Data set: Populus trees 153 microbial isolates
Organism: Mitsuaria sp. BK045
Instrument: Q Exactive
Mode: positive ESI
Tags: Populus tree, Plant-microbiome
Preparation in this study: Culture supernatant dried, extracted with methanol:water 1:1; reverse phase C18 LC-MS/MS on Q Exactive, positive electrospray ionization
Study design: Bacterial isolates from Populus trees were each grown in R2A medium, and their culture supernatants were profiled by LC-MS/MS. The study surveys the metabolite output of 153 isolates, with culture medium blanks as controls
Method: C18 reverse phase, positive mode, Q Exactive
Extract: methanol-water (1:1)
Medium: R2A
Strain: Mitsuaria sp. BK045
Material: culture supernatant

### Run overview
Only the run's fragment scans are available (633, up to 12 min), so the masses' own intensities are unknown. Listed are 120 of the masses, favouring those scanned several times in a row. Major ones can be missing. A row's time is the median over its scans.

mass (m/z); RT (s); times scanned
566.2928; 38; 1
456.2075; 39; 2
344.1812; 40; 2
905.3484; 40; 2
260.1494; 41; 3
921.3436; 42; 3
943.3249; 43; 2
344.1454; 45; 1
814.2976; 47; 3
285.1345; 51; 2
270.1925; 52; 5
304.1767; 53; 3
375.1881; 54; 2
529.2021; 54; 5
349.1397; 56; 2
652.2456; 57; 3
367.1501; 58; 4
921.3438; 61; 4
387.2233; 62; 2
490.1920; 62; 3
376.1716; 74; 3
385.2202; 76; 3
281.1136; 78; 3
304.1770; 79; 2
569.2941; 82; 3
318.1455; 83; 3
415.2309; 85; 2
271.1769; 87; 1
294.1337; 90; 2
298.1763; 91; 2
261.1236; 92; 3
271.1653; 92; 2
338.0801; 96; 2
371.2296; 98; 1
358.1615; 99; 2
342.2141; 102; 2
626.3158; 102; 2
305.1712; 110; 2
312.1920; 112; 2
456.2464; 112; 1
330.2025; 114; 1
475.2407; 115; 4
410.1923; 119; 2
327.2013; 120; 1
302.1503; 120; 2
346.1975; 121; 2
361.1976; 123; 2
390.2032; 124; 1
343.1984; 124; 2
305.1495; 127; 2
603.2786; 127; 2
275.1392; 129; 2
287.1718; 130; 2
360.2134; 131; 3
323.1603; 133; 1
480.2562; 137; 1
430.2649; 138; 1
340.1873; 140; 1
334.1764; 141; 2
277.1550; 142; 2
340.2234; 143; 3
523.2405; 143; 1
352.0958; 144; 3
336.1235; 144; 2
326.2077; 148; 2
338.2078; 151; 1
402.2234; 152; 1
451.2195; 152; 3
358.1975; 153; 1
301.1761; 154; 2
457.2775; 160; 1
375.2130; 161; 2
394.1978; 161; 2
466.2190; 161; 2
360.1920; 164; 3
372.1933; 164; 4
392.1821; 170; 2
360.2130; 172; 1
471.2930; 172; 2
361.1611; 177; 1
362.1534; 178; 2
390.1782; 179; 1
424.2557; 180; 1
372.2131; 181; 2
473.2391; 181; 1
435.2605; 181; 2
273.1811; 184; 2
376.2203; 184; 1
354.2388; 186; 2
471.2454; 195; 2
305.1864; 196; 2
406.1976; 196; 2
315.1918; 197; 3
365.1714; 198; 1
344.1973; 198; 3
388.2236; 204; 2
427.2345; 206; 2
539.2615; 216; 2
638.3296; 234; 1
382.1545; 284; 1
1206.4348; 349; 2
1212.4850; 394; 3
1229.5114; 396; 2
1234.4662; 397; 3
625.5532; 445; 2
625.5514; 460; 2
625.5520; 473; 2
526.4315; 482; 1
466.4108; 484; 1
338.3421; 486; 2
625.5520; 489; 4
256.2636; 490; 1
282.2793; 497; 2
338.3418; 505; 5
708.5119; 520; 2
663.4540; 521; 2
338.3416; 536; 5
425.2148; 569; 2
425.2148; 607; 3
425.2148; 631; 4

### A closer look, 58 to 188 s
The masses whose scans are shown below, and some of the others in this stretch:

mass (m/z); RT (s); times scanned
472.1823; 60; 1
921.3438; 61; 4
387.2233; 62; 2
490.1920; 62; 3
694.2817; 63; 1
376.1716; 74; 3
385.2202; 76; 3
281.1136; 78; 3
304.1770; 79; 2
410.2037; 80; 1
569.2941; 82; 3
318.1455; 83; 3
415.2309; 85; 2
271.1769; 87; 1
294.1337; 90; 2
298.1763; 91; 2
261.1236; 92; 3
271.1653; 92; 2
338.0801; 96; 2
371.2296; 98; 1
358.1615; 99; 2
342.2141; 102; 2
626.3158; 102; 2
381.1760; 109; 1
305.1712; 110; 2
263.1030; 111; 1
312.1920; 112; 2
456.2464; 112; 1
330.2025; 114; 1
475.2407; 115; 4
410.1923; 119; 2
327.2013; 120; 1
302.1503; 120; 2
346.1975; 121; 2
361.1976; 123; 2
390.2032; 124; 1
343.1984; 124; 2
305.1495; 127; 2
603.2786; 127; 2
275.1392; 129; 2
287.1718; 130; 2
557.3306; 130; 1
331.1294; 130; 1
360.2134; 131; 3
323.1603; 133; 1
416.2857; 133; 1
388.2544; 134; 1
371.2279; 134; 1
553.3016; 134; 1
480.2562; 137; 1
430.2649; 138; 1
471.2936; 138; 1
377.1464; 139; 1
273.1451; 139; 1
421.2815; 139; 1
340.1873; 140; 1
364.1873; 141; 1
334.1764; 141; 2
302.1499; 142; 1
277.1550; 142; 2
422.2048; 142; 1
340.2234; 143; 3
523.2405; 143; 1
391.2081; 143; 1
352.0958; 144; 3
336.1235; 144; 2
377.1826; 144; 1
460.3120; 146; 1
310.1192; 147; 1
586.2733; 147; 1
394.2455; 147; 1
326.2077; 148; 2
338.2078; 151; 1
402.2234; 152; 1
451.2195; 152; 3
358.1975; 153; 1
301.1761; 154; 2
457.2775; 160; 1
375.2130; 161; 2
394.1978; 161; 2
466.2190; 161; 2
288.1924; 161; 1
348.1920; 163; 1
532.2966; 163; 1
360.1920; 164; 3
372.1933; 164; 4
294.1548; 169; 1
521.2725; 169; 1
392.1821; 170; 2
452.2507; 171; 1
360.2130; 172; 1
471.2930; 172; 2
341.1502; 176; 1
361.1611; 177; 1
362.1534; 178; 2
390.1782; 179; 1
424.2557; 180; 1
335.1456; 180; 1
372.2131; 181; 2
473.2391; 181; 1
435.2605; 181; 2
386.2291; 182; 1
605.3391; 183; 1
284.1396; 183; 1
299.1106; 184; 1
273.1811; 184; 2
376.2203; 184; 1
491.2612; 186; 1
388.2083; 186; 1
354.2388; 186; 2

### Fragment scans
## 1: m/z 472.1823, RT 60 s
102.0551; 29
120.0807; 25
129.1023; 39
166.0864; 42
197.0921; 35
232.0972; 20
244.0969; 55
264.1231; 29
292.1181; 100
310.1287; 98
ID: Neutral losses: C6H10O5 to 310.1287, C6H12O6 to 292.1181. Small ions: 166.0864 C9H12NO2+, 129.1023 C6H13N2O+, 120.0807 C8H10N+, 102.0551 C4H8NO2+. Often a marker: 120.0807 (phenylalanine immonium); isomers are possible.

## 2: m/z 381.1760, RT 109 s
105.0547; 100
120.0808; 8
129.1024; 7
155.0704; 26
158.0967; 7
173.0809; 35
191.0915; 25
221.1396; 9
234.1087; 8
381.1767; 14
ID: Tentative composition C16H29O10+. Confidence 0.76.
Peak assignments:
  105.0547 C4H9O3+
  155.0704 C8H11O3+
  173.0809 C8H13O4+
  191.0915 C8H15O5+ (C8H14O5 lost)
  381.1767 precursor

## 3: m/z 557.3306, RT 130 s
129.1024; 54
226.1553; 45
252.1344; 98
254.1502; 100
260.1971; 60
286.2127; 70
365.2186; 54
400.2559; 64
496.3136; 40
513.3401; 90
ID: Tentative composition C25H45N6O8+. Confidence 0.65.
Peak assignments:
  129.1024 C6H13N2O+
  226.1553 C11H20N3O2+
  252.1344 C12H18N3O3+
  254.1502 C12H20N3O3+
  260.1971 C12H26N3O3+
  286.2127 C14H28N3O3+
  365.2186 C18H29N4O4+ (C7H16N2O4 lost)
  400.2559 C18H34N5O5+ (C7H11NO3 lost)
  496.3136 C24H42N5O6+ (CH3NO2 lost)
  513.3401 C24H45N6O6+ (CO2 lost)

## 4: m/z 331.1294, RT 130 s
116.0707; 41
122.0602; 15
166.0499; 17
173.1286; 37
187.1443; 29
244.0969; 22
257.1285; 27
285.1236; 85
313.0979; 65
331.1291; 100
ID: Likely formula C17H18N2O5 ([M+H]+, ion C17H19N2O5+). Confidence 0.75.
Peak assignments:
  116.0707 C5H10NO2+
  122.0602 C7H8NO+
  166.0499 C8H8NO3+ (C9H11NO2 lost)
  244.0969 C14H14NO3+ (C3H5NO2 lost)
  257.1285 C15H17N2O2+ (C2H2O3 lost)
  285.1236 C16H17N2O3+ (CH2O2 lost)
  331.1291 precursor

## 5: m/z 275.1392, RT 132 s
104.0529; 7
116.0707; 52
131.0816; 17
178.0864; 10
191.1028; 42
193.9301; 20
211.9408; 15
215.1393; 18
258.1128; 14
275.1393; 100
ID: Likely formula C15H18N2O3 ([M+H]+, ion C15H19N2O3+). Confidence 0.82. Likely class: Carboxylic acids and derivatives.
Peak assignments:
  116.0707 C5H10NO2+ (C10H9NO lost)
  131.0816 C5H11N2O2+ (C10H8O lost)
  178.0864 C10H12NO2+ (C5H7NO lost)
  258.1128 C15H16NO3+ (NH3 lost)
  275.1393 precursor
Candidates for C15H18N2O3 [M+H]+, with the chance of each:
  O=C(O)C1CCCN1C(=O)C1Cc2ccccc2CN1 (32%)
  O=C(O)C1Cc2ccccc2CN1C(=O)C1CCCN1 (7%)
  none of these (61%)

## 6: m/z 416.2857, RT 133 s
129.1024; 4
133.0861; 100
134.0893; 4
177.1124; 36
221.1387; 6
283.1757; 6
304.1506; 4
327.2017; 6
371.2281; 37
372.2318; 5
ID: Likely formula C18H38O9 ([M+NH4]+, ion C18H42NO9+). Confidence 0.84. Likely class: Organooxygen compounds. This scan alone may not settle the call.
Peak assignments:
  133.0861 C6H13O3+
  177.1124 C8H17O4+
  221.1387 C10H21O5+
  283.1757 C12H27O7+ (C6H15NO2 lost)
  327.2017 C14H31O8+ (C4H11NO lost)
  371.2281 C16H35O9+ (C2H7N lost)

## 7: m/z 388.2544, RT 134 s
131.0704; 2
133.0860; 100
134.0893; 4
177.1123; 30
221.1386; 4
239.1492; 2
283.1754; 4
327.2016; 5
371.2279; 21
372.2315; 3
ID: Octaethylene glycol, OCCOCCOCCOCCOCCOCCOCCOCCO; C16H34O9, [M+NH4]+. No standard was run. Confidence 0.92. Likely class: Organooxygen compounds.
Peak assignments:
  133.0860 C6H13O3+ from *CCOCCOCCO
  177.1123 C8H17O4+ from *CCOCCOCCOCCO
  327.2016 C14H31O8+ from *OCCOCCOCCOCCOCCOCCOCCO
  371.2279 C16H35O9+ (NH3 lost)
Candidates for C16H34O9 [M+NH4]+, with the chance of each:
  Octaethylene glycol, OCCOCCOCCOCCOCCOCCOCCOCCO (92%)
  none of these (8%)

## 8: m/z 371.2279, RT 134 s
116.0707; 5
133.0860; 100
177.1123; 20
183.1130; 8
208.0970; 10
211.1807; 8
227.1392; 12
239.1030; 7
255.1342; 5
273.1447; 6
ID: Comes out with scan 7, and together they fit one molecule, C16H34O9, as [M+NH4]+ there and [M+H]+ here. So this ion is probably C16H35O9+.
Peak assignments:
  133.0860 C6H13O3+
  177.1123 C8H17O4+ (C8H18O5 lost)

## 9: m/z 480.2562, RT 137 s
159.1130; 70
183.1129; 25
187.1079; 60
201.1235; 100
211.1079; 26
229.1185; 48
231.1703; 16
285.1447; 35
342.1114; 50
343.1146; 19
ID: Likely formula C20H37N3O10 ([M+H]+, ion C20H38N3O10+). Confidence 0.76.
Peak assignments:
  159.1130 C7H15N2O2+
  183.1129 C9H15N2O2+
  187.1079 C8H15N2O3+
  201.1235 C9H17N2O3+
  211.1079 C10H15N2O3+
  229.1185 C10H17N2O4+
  231.1703 C11H23N2O3+
  285.1447 C13H21N2O5+ (C7H17NO5 lost)

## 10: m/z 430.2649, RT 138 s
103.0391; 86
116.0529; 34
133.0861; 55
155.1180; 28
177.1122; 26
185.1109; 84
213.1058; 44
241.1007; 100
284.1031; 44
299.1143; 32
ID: Likely formula C18H36O10 ([M+NH4]+, ion C18H40NO10+). Much of the strong signal is not assigned to this ion.

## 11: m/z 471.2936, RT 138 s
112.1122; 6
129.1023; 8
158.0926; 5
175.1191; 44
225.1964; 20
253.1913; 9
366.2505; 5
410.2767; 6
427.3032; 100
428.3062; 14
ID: Neutral losses: CO2 to 427.3032. Small ions: 129.1023 C6H13N2O+, 112.1122 C7H14N+.

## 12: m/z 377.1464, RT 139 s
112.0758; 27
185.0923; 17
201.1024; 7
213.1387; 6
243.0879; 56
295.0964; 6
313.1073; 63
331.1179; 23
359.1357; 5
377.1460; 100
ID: Ion formula C17H21N4O6+; adduct and structure open. Confidence 1.00. Likely class: Pteridines and derivatives.
Peak assignments:
  112.0758 C6H10NO+
  185.0923 C8H13N2O3+ (C9H8N2O3 lost)
  201.1024 C12H13N2O+ (C5H8N2O5 lost)
  213.1387 C14H17N2+ (C3H4N2O6 lost)
  243.0879 C12H11N4O2+ (C5H10O4 lost)
  359.1357 C17H19N4O5+ (H2O lost)
  377.1460 precursor

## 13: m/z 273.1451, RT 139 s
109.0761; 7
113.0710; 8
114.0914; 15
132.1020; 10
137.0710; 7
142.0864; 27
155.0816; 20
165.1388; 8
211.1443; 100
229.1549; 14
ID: Likely formula C12H20N2O5 ([M+H]+, ion C12H21N2O5+). Confidence 0.74. Likely class: Carboxylic acids and derivatives.
Peak assignments:
  109.0761 C6H9N2+ (C6H12O5 lost)
  113.0710 C5H9N2O+ (C7H12O4 lost)
  114.0914 C6H12NO+ (C6H9NO4 lost)
  132.1020 C6H14NO2+ (C6H7NO3 lost)
  137.0710 C7H9N2O+ (C5H12O4 lost)
  142.0864 C7H12NO2+ (C5H9NO3 lost)
  155.0816 C7H11N2O2+ (C5H10O3 lost)
  165.1388 C10H17N2+ (C2H4O5 lost)
  211.1443 C11H19N2O2+ (CH2O3 lost)
  229.1549 C11H21N2O3+ (CO2 lost)

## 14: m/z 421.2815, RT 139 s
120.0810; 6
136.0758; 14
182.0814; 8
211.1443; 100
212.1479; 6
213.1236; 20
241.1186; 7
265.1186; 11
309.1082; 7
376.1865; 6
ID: Tentative composition C22H37N4O4+. This scan alone may not settle the call. Confidence 0.73.
Peak assignments:
  120.0810 C8H10N+
  136.0758 C8H10NO+
  182.0814 C9H12NO3+
  211.1443 C11H19N2O2+
  213.1236 C10H17N2O3+
  241.1186 C11H17N2O4+ (C11H20N2 lost)
  265.1186 C13H17N2O4+ (C9H20N2 lost)

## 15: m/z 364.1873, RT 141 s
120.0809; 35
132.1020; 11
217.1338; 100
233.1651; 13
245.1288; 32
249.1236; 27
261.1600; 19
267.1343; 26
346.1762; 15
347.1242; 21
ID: [M+H]+ of C18H25N3O5; a weak lead is Pro-Phe-Thr, CC(O)C(NC(=O)C(Cc1ccccc1)NC(=O)C1CCCN1)C(=O)O or something close to it. Confidence 0.52. Likely class: Polypeptides.
Peak assignments:
  120.0809 C8H10N+
  132.1020 C6H14NO2+
  217.1338 C13H17N2O+ (C5H9NO4 lost)
  233.1651 C14H21N2O+ (C4H5NO4 lost)
  245.1288 C14H17N2O2+ (C4H9NO3 lost)
  249.1236 C13H17N2O3+ (C5H9NO2 lost)
  261.1600 C15H21N2O2+ (C3H5NO3 lost)
  267.1343 C13H19N2O4+ (C5H7NO lost)
  346.1762 C18H24N3O4+ (H2O lost)
Candidates for C18H25N3O5 [M+H]+, with the chance of each:
  Pro-Phe-Thr, CC(O)C(NC(=O)C(Cc1ccccc1)NC(=O)C1CCCN1)C(=O)O (42%)
  none of these (58%)

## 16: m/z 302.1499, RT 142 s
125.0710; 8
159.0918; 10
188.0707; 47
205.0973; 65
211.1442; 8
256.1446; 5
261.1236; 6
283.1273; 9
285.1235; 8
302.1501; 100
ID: [M+H]+ of C16H19N3O3; a weak lead is prolyltryptophan, O=C(O)C(Cc1c[nH]c2ccccc12)NC(=O)C1CCCN1 or something close to it. Confidence 0.51. Likely class: Carboxylic acids and derivatives.
Peak assignments:
  125.0710 C6H9N2O+ (C10H11NO2 lost)
  159.0918 C10H11N2+ (C6H9NO3 lost)
  188.0707 C11H10NO2+ (C5H10N2O lost)
  205.0973 C11H13N2O2+ (C5H7NO lost)
  256.1446 C15H18N3O+ (CH2O2 lost)
  261.1236 C14H17N2O3+ (C2H3N lost)
  285.1235 C16H17N2O3+ (NH3 lost)
  302.1501 precursor
Candidates for C16H19N3O3 [M+H]+, with the chance of each:
  prolyltryptophan, O=C(O)C(Cc1c[nH]c2ccccc12)NC(=O)C1CCCN1 (35%)
  none of these (65%)

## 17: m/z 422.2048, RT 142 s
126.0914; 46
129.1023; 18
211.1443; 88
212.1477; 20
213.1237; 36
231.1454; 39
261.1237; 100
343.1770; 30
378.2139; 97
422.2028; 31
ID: Neutral losses: CO2 to 378.2139. Small ions: 129.1023 C6H13N2O+, 126.0914 C7H12NO+.

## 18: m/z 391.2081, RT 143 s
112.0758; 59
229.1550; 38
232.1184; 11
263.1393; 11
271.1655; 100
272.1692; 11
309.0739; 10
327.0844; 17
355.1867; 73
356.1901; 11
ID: Tentative composition C17H31N2O8+. Confidence 0.52.
Peak assignments:
  112.0758 C6H10NO+
  229.1550 C11H21N2O3+ (C6H10O5 lost)
  232.1184 C10H18NO5+ (C7H13NO3 lost)
  263.1393 C14H19N2O3+
  271.1655 C13H23N2O4+ (C4H8O4 lost)
  355.1867 C17H27N2O6+ (2 H2O lost)

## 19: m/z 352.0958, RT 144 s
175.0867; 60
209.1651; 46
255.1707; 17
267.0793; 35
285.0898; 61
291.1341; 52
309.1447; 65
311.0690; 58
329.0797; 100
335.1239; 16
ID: No confident match or formula.

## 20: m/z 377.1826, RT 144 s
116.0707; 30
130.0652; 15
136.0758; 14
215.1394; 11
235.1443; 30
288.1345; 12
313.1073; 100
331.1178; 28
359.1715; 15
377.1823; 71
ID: Tentative composition C18H25N4O5+. Confidence 0.56.
Peak assignments:
  116.0707 C5H10NO2+
  130.0652 C9H8N+
  136.0758 C8H10NO+
  215.1394 C10H19N2O3+ (C8H6N2O2 lost)
  235.1443 C13H19N2O2+ (C5H6N2O3 lost)
  288.1345 C15H18N3O3+ (C3H7NO2 lost)
  359.1715 C18H23N4O4+ (H2O lost)
  377.1823 precursor

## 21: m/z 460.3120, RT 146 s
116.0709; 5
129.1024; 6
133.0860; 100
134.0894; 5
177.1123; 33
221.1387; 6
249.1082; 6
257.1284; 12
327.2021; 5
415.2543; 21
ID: Likely formula C20H42O10 ([M+NH4]+, ion C20H46NO10+). Confidence 0.73. Likely class: Organooxygen compounds.
Peak assignments:
  133.0860 C6H13O3+
  177.1123 C8H17O4+
  221.1387 C10H21O5+
  327.2021 C14H31O8+ (C6H15NO2 lost)
  415.2543 C18H39O10+ (C2H7N lost)

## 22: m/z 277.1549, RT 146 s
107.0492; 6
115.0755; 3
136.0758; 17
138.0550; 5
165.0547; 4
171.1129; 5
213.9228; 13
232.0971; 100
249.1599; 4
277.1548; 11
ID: Likely formula C15H20N2O3 ([M+H]+, ion C15H21N2O3+). Confidence 0.77. Likely class: Carboxylic acids and derivatives. This scan alone may not settle the call.
Peak assignments:
  107.0492 C7H7O+ (C8H14N2O2 lost)
  136.0758 C8H10NO+ (C7H11NO2 lost)
  138.0550 C7H8NO2+ (C8H13NO lost)
  165.0547 C9H9O3+ (C6H12N2 lost)
  171.1129 C8H15N2O2+ (C7H6O lost)
  232.0971 C13H14NO3+ (C2H7N lost)
  249.1599 C14H21N2O2+ (CO lost)
  277.1548 precursor

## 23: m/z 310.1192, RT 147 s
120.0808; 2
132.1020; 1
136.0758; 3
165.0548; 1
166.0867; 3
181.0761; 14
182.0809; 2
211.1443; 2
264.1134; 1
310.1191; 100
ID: Tentative composition C17H16N3O3+. Confidence 0.77.
Peak assignments:
  120.0808 C8H10N+ (C9H6N2O3 lost)
  136.0758 C8H10NO+ (C9H6N2O2 lost)
  165.0548 C9H9O3+ (C8H7N3 lost)
  166.0867 C9H12NO2+ (C8H4N2O lost)
  181.0761 C12H9N2+ (C5H7NO3 lost)
  264.1134 C16H14N3O+ (CH2O2 lost)
  310.1191 precursor

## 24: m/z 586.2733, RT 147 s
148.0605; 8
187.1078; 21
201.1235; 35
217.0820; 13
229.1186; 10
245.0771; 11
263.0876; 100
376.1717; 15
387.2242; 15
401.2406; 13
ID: Small ions: 148.0605 C5H10NO4+.

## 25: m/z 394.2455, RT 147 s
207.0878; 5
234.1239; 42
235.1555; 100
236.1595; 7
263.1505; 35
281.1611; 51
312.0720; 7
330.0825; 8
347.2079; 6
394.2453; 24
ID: No annotation.

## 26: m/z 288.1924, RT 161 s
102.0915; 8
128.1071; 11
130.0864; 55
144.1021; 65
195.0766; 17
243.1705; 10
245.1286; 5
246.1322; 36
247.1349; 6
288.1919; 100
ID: Tentative composition C13H26N3O4+. Another ion of the same compound would help confirm this. Confidence 0.71.
Peak assignments:
  102.0915 C5H12NO+ (C8H14N2O3 lost)
  128.1071 C7H14NO+ (C6H12N2O3 lost)
  130.0864 C6H12NO2+ (C7H14N2O2 lost)
  144.1021 C7H14NO2+ (C6H12N2O2 lost)
  243.1705 C12H23N2O3+ (CH3NO lost)
  288.1919 precursor

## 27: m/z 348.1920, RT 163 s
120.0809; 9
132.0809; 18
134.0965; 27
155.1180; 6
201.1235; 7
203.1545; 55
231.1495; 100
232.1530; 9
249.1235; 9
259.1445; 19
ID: Formula candidates: C18H26N3O4+, score 0.71. Top candidate: [M+H]+ of C18H25N3O4. Under C18H26N3O4+: peaks explained: 259.1445 C15H19N2O2+, 249.1235 C13H17N2O3+, 231.1495 C14H19N2O+, 203.1545 C13H19N2+, 201.1235 C9H17N2O3+, 155.1180 C8H15N2O+, 134.0965 C9H12N+, 132.0809 C9H10N+, 120.0809 C8H10N+.

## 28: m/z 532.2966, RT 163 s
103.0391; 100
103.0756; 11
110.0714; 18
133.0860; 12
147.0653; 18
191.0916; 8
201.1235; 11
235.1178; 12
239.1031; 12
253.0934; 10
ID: Tentative composition C23H42N5O9+. This scan alone may not settle the call. Confidence 0.55.
Peak assignments:
  103.0391 C4H7O3+
  103.0756 C5H11O2+
  110.0714 C5H8N3+
  133.0860 C6H13O3+
  147.0653 C6H11O4+
  191.0916 C8H15O5+
  201.1235 C9H17N2O3+
  235.1178 C10H19O6+
  239.1031 C11H15N2O4+
  253.0934 C10H13N4O4+

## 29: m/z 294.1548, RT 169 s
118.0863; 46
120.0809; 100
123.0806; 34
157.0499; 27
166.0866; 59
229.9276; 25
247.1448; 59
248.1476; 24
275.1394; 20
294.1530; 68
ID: Tentative composition C12H24NO7+. Confidence 0.80.
Peak assignments:
  118.0863 C5H12NO2+ (C7H12O5 lost)
  120.0809 C8H10N+
  123.0806 C8H11O+
  157.0499 C7H9O4+
  166.0866 C9H12NO2+
  294.1530 precursor

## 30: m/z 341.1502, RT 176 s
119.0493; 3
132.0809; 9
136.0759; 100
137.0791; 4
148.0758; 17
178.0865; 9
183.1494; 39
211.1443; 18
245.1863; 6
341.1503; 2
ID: Formula candidates: C19H21N2O4+, score 0.62. Top candidate: [M+H]+ of C19H20N2O4. Under C19H21N2O4+: fragments: 178.0865 C10H12NO2+, 148.0758 C9H10NO+, 136.0759 C8H10NO+, 132.0809 C9H10N+.

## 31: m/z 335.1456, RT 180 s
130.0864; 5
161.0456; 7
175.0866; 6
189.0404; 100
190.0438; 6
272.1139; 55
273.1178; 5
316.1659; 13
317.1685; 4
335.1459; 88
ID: [M+H]+ of C14H26N2O3S2, probably Lipoyllysine, NC(CCCCNC(=O)CCCCC1CCSS1)C(=O)O. Confidence 0.72.
Peak assignments:
  130.0864 C6H12NO2+ from *CCCCC(N)C(=O)O
  161.0456 C7H13S2+ from *CCCCC1CCSS1
  175.0866 C10H11N2O+
  189.0404 C8H13OS2+ from *C(=O)CCCCC1CCSS1
  272.1139 C13H22NOS2+ (CH5NO2 lost)
  335.1459 precursor
Candidates for C14H26N2O3S2 [M+H]+, with the chance of each:
  Lipoyllysine, NC(CCCCNC(=O)CCCCC1CCSS1)C(=O)O (72%)
  none of these (28%)

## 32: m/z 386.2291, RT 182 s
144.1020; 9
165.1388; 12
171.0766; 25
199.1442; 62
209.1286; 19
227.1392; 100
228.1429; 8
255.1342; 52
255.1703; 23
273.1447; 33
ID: Likely formula C18H31N3O6 ([M+H]+, ion C18H32N3O6+). Confidence 0.76.
Peak assignments:
  144.1020 C7H14NO2+
  165.1388 C10H17N2+
  171.0766 C7H11N2O3+
  199.1442 C10H19N2O2+ (C8H13NO4 lost)
  209.1286 C11H17N2O2+ (C7H15NO4 lost)
  227.1392 C11H19N2O3+ (C7H13NO3 lost)
  255.1342 C12H19N2O4+ (C6H13NO2 lost)
  255.1703 C13H23N2O3+ (C5H9NO3 lost)
  273.1447 C12H21N2O5+ (C6H11NO lost)

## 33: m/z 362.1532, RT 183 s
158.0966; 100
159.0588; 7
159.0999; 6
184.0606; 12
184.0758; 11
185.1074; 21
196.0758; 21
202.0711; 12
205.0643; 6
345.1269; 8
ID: Likely formula C18H23N3O3S ([M+H]+, ion C18H24N3O3S+). Confidence 0.98. Likely class: Carboxylic acids and derivatives.
Peak assignments:
  158.0966 C11H12N+
  159.0588 C6H11N2OS+
  185.1074 C12H13N2+ (C6H11NO3S lost)
  345.1269 C18H21N2O3S+ (NH3 lost)
Candidates for C18H23N3O3S [M+H]+, with the chance of each:
  CSCCC(NC(=O)C1Cc2c([nH]c3ccccc23)C(C)N1)C(=O)O (in silico) (18%)
  none of these (82%)

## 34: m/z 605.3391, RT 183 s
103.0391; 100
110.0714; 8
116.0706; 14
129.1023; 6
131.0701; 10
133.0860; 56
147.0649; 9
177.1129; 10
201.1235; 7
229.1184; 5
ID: Tentative composition C26H53O15+. This scan alone may not settle the call. Confidence 0.85.
Peak assignments:
  103.0391 C4H7O3+
  131.0701 C6H11O3+
  133.0860 C6H13O3+
  147.0649 C6H11O4+
  177.1129 C8H17O4+

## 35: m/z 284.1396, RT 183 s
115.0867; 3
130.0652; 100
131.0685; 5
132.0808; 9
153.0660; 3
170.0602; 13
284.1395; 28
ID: Level 2: cyclo(L-Trp-L-Pro) | C16H17N3O2 | [M+H]+ | O=C1NC(Cc2c[nH]c3ccccc23)C(=O)N2CCCC12 Isomers are not excluded. (Organic acids and derivatives > Carboxylic acids and derivatives).
Peak assignments:
  115.0867 C5H11N2O+ (C11H7NO lost)
  130.0652 C9H8N+ indolylmethyl (quinolinium)
  132.0808 C9H10N+ from *Cc1c[nH]c2ccccc12
  153.0660 C7H9N2O2+ from *C1NC(=O)C2CCCN2C1=O
  170.0602 C11H8NO+ (C5H10N2O lost)
  284.1395 precursor

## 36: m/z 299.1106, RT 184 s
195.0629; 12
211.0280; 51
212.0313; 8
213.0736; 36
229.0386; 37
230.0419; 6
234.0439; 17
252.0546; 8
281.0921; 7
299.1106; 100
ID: Likely calcium adduct ion: CaC12H23N2O2S+. Confidence 0.52.

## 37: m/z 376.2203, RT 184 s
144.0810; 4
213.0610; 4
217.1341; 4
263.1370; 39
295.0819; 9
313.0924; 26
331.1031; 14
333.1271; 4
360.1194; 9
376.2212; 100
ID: Ion formula C18H31N3NaO4+; adduct and structure open. Another ion of the same compound would help confirm this.

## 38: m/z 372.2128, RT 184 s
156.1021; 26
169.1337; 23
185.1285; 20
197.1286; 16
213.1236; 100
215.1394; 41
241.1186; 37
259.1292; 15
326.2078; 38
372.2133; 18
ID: Likely formula C17H29N3O6 ([M+H]+, ion C17H30N3O6+). Confidence 0.96. Likely class: Carboxylic acids and derivatives.
Peak assignments:
  156.1021 C8H14NO2+
  169.1337 C9H17N2O+
  185.1285 C9H17N2O2+ (C8H13NO4 lost)
  197.1286 C10H17N2O2+ (C7H13NO4 lost)
  213.1236 C10H17N2O3+ (C7H13NO3 lost)
  215.1394 C10H19N2O3+ (C7H11NO3 lost)
  241.1186 C11H17N2O4+ (C6H13NO2 lost)
  259.1292 C11H19N2O5+ (C6H11NO lost)
  326.2078 C16H28N3O4+ (CH2O2 lost)
  372.2133 precursor

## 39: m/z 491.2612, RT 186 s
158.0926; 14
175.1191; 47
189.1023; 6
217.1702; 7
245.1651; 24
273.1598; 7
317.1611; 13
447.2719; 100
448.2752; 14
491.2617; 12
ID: Likely formula C23H34N6O6 ([M+H]+, ion C23H35N6O6+). Confidence 0.90.
Peak assignments:
  158.0926 C6H12N3O2+
  175.1191 C6H15N4O2+
  189.1023 C11H13N2O+
  217.1702 C14H21N2+
  245.1651 C15H21N2O+
  273.1598 C16H21N2O2+
  317.1611 C16H21N4O3+ (C7H14N2O3 lost)
  447.2719 C22H35N6O4+ (CO2 lost)
  491.2617 precursor

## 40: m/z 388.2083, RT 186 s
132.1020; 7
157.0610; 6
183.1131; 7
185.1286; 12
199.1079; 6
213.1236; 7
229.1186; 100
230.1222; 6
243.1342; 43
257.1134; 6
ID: Likely formula C17H29N3O7 ([M+H]+, ion C17H30N3O7+). Confidence 0.99.
Peak assignments:
  132.1020 C6H14NO2+
  157.0610 C6H9N2O3+
  183.1131 C9H15N2O2+
  185.1286 C9H17N2O2+
  199.1079 C9H15N2O3+ (C8H15NO4 lost)
  213.1236 C10H17N2O3+ (C7H13NO4 lost)
  229.1186 C10H17N2O4+ (C7H13NO3 lost)
  243.1342 C11H19N2O4+ (C6H11NO3 lost)
  257.1134 C11H17N2O5+ (C6H13NO2 lost)

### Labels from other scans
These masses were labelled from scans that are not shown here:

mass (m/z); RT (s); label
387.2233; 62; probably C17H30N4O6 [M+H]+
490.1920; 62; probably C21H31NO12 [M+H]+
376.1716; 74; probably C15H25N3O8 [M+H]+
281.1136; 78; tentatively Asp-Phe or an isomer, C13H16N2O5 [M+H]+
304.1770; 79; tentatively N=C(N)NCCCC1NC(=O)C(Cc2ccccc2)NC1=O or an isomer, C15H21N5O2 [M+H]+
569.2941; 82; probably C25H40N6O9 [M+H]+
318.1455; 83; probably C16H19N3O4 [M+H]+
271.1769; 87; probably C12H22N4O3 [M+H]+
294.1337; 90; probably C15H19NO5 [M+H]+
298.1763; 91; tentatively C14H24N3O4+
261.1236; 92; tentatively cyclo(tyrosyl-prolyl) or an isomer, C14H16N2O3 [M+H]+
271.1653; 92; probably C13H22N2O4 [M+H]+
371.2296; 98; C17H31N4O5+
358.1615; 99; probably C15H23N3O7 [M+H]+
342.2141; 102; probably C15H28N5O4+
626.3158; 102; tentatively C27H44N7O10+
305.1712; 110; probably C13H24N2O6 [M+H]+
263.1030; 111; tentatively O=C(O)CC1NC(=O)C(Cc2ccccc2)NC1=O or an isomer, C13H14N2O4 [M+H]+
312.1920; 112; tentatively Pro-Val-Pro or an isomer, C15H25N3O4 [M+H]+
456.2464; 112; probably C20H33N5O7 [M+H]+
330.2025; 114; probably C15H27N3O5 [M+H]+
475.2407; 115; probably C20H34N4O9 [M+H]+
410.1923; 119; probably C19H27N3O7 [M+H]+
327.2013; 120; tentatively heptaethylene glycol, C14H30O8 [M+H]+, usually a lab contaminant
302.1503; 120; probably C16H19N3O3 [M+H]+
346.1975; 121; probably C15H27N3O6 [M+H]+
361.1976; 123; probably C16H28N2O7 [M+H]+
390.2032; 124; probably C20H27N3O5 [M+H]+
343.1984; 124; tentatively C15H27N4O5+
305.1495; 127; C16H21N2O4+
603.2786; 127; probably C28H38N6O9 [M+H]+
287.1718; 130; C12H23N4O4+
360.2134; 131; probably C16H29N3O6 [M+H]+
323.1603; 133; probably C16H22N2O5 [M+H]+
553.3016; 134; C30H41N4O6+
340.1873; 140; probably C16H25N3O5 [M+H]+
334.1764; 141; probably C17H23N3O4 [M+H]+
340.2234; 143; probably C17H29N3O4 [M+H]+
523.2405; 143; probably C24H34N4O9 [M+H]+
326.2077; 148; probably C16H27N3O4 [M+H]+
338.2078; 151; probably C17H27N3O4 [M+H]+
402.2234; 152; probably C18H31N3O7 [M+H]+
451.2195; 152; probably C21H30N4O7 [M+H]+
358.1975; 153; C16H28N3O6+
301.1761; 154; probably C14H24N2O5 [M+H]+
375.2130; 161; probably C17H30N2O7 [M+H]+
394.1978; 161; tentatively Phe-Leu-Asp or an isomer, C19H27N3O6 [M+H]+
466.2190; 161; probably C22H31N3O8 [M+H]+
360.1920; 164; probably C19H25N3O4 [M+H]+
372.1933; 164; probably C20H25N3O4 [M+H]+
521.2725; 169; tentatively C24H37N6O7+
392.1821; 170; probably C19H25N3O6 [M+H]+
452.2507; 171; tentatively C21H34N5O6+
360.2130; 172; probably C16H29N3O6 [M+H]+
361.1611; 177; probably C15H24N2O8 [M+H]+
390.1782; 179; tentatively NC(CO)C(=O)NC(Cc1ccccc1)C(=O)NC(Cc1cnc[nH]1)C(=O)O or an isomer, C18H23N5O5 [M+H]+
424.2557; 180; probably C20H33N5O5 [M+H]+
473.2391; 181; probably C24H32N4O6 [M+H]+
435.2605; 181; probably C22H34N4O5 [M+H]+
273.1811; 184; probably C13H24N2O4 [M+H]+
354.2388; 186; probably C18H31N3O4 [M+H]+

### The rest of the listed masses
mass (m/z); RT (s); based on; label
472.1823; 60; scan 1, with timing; probably [M+H-H2O]+ of the molecule that gives 490.1920 (C21H31NO12)
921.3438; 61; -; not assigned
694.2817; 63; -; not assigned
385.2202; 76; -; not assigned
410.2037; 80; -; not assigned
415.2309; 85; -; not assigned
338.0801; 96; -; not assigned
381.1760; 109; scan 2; tentatively C16H29O10+
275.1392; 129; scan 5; probably C15H18N2O3 [M+H]+
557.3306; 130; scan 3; tentatively C25H45N6O8+
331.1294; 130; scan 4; probably C17H18N2O5 [M+H]+
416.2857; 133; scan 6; probably C18H38O9 [M+NH4]+, in a PEG-type series, so probably a contaminant
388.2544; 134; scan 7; Octaethylene glycol, C16H34O9 [M+NH4]+, usually a lab contaminant
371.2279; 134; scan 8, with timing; probably [M+H]+ of the molecule that gives 388.2544 (Octaethylene glycol), usually a lab contaminant
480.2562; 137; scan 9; probably C20H37N3O10 [M+H]+
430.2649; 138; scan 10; probably C18H36O10 [M+NH4]+ (the spectrum may be mixed), in a PEG-type series, so probably a contaminant
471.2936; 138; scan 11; not assigned
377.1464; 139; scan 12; C17H21N4O6+
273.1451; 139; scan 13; probably C12H20N2O5 [M+H]+
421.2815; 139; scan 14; tentatively C22H37N4O4+
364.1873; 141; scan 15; tentatively Pro-Phe-Thr or an isomer, C18H25N3O5 [M+H]+
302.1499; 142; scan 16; tentatively prolyltryptophan or an isomer, C16H19N3O3 [M+H]+
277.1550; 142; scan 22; probably C15H20N2O3 [M+H]+
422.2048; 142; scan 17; not assigned
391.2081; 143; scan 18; tentatively C17H31N2O8+
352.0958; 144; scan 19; not assigned
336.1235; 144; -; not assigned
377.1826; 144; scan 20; tentatively C18H25N4O5+
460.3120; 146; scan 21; probably C20H42O10 [M+NH4]+, in a PEG-type series, so probably a contaminant
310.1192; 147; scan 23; tentatively C17H16N3O3+
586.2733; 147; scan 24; not assigned
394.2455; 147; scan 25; not assigned
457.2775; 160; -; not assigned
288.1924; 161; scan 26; tentatively C13H26N3O4+
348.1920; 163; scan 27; not assigned
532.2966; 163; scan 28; tentatively C23H42N5O9+
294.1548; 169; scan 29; tentatively C12H24NO7+
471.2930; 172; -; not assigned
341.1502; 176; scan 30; not assigned
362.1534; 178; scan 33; probably C18H23N3O3S [M+H]+
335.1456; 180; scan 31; likely Lipoyllysine, C14H26N2O3S2 [M+H]+
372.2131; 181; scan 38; probably C17H29N3O6 [M+H]+
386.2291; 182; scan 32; probably C18H31N3O6 [M+H]+
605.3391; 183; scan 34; tentatively C26H53O15+
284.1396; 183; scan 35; putatively cyclo(L-Trp-L-Pro), C16H17N3O2 [M+H]+
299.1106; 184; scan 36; probably a calcium adduct ion
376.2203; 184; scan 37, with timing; probably [M+Na]+ of the molecule that gives 354.2388 (C18H31N3O4)
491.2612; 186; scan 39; probably C23H34N6O6 [M+H]+
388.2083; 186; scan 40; probably C17H29N3O7 [M+H]+

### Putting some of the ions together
- At 62 s, 2 masses probably come from one molecule, C21H31NO12: 490.1920 [M+H]+ and 472.1823 [M+H-H2O]+.
- At 134 s, 2 masses probably come from one molecule, Octaethylene glycol (C16H34O9), usually a lab contaminant: 388.2544 [M+NH4]+ and 371.2279 [M+H]+.
- At 186 s, 2 masses probably come from one molecule, C18H31N3O4: 354.2388 [M+H]+ and 376.2203 [M+Na]+.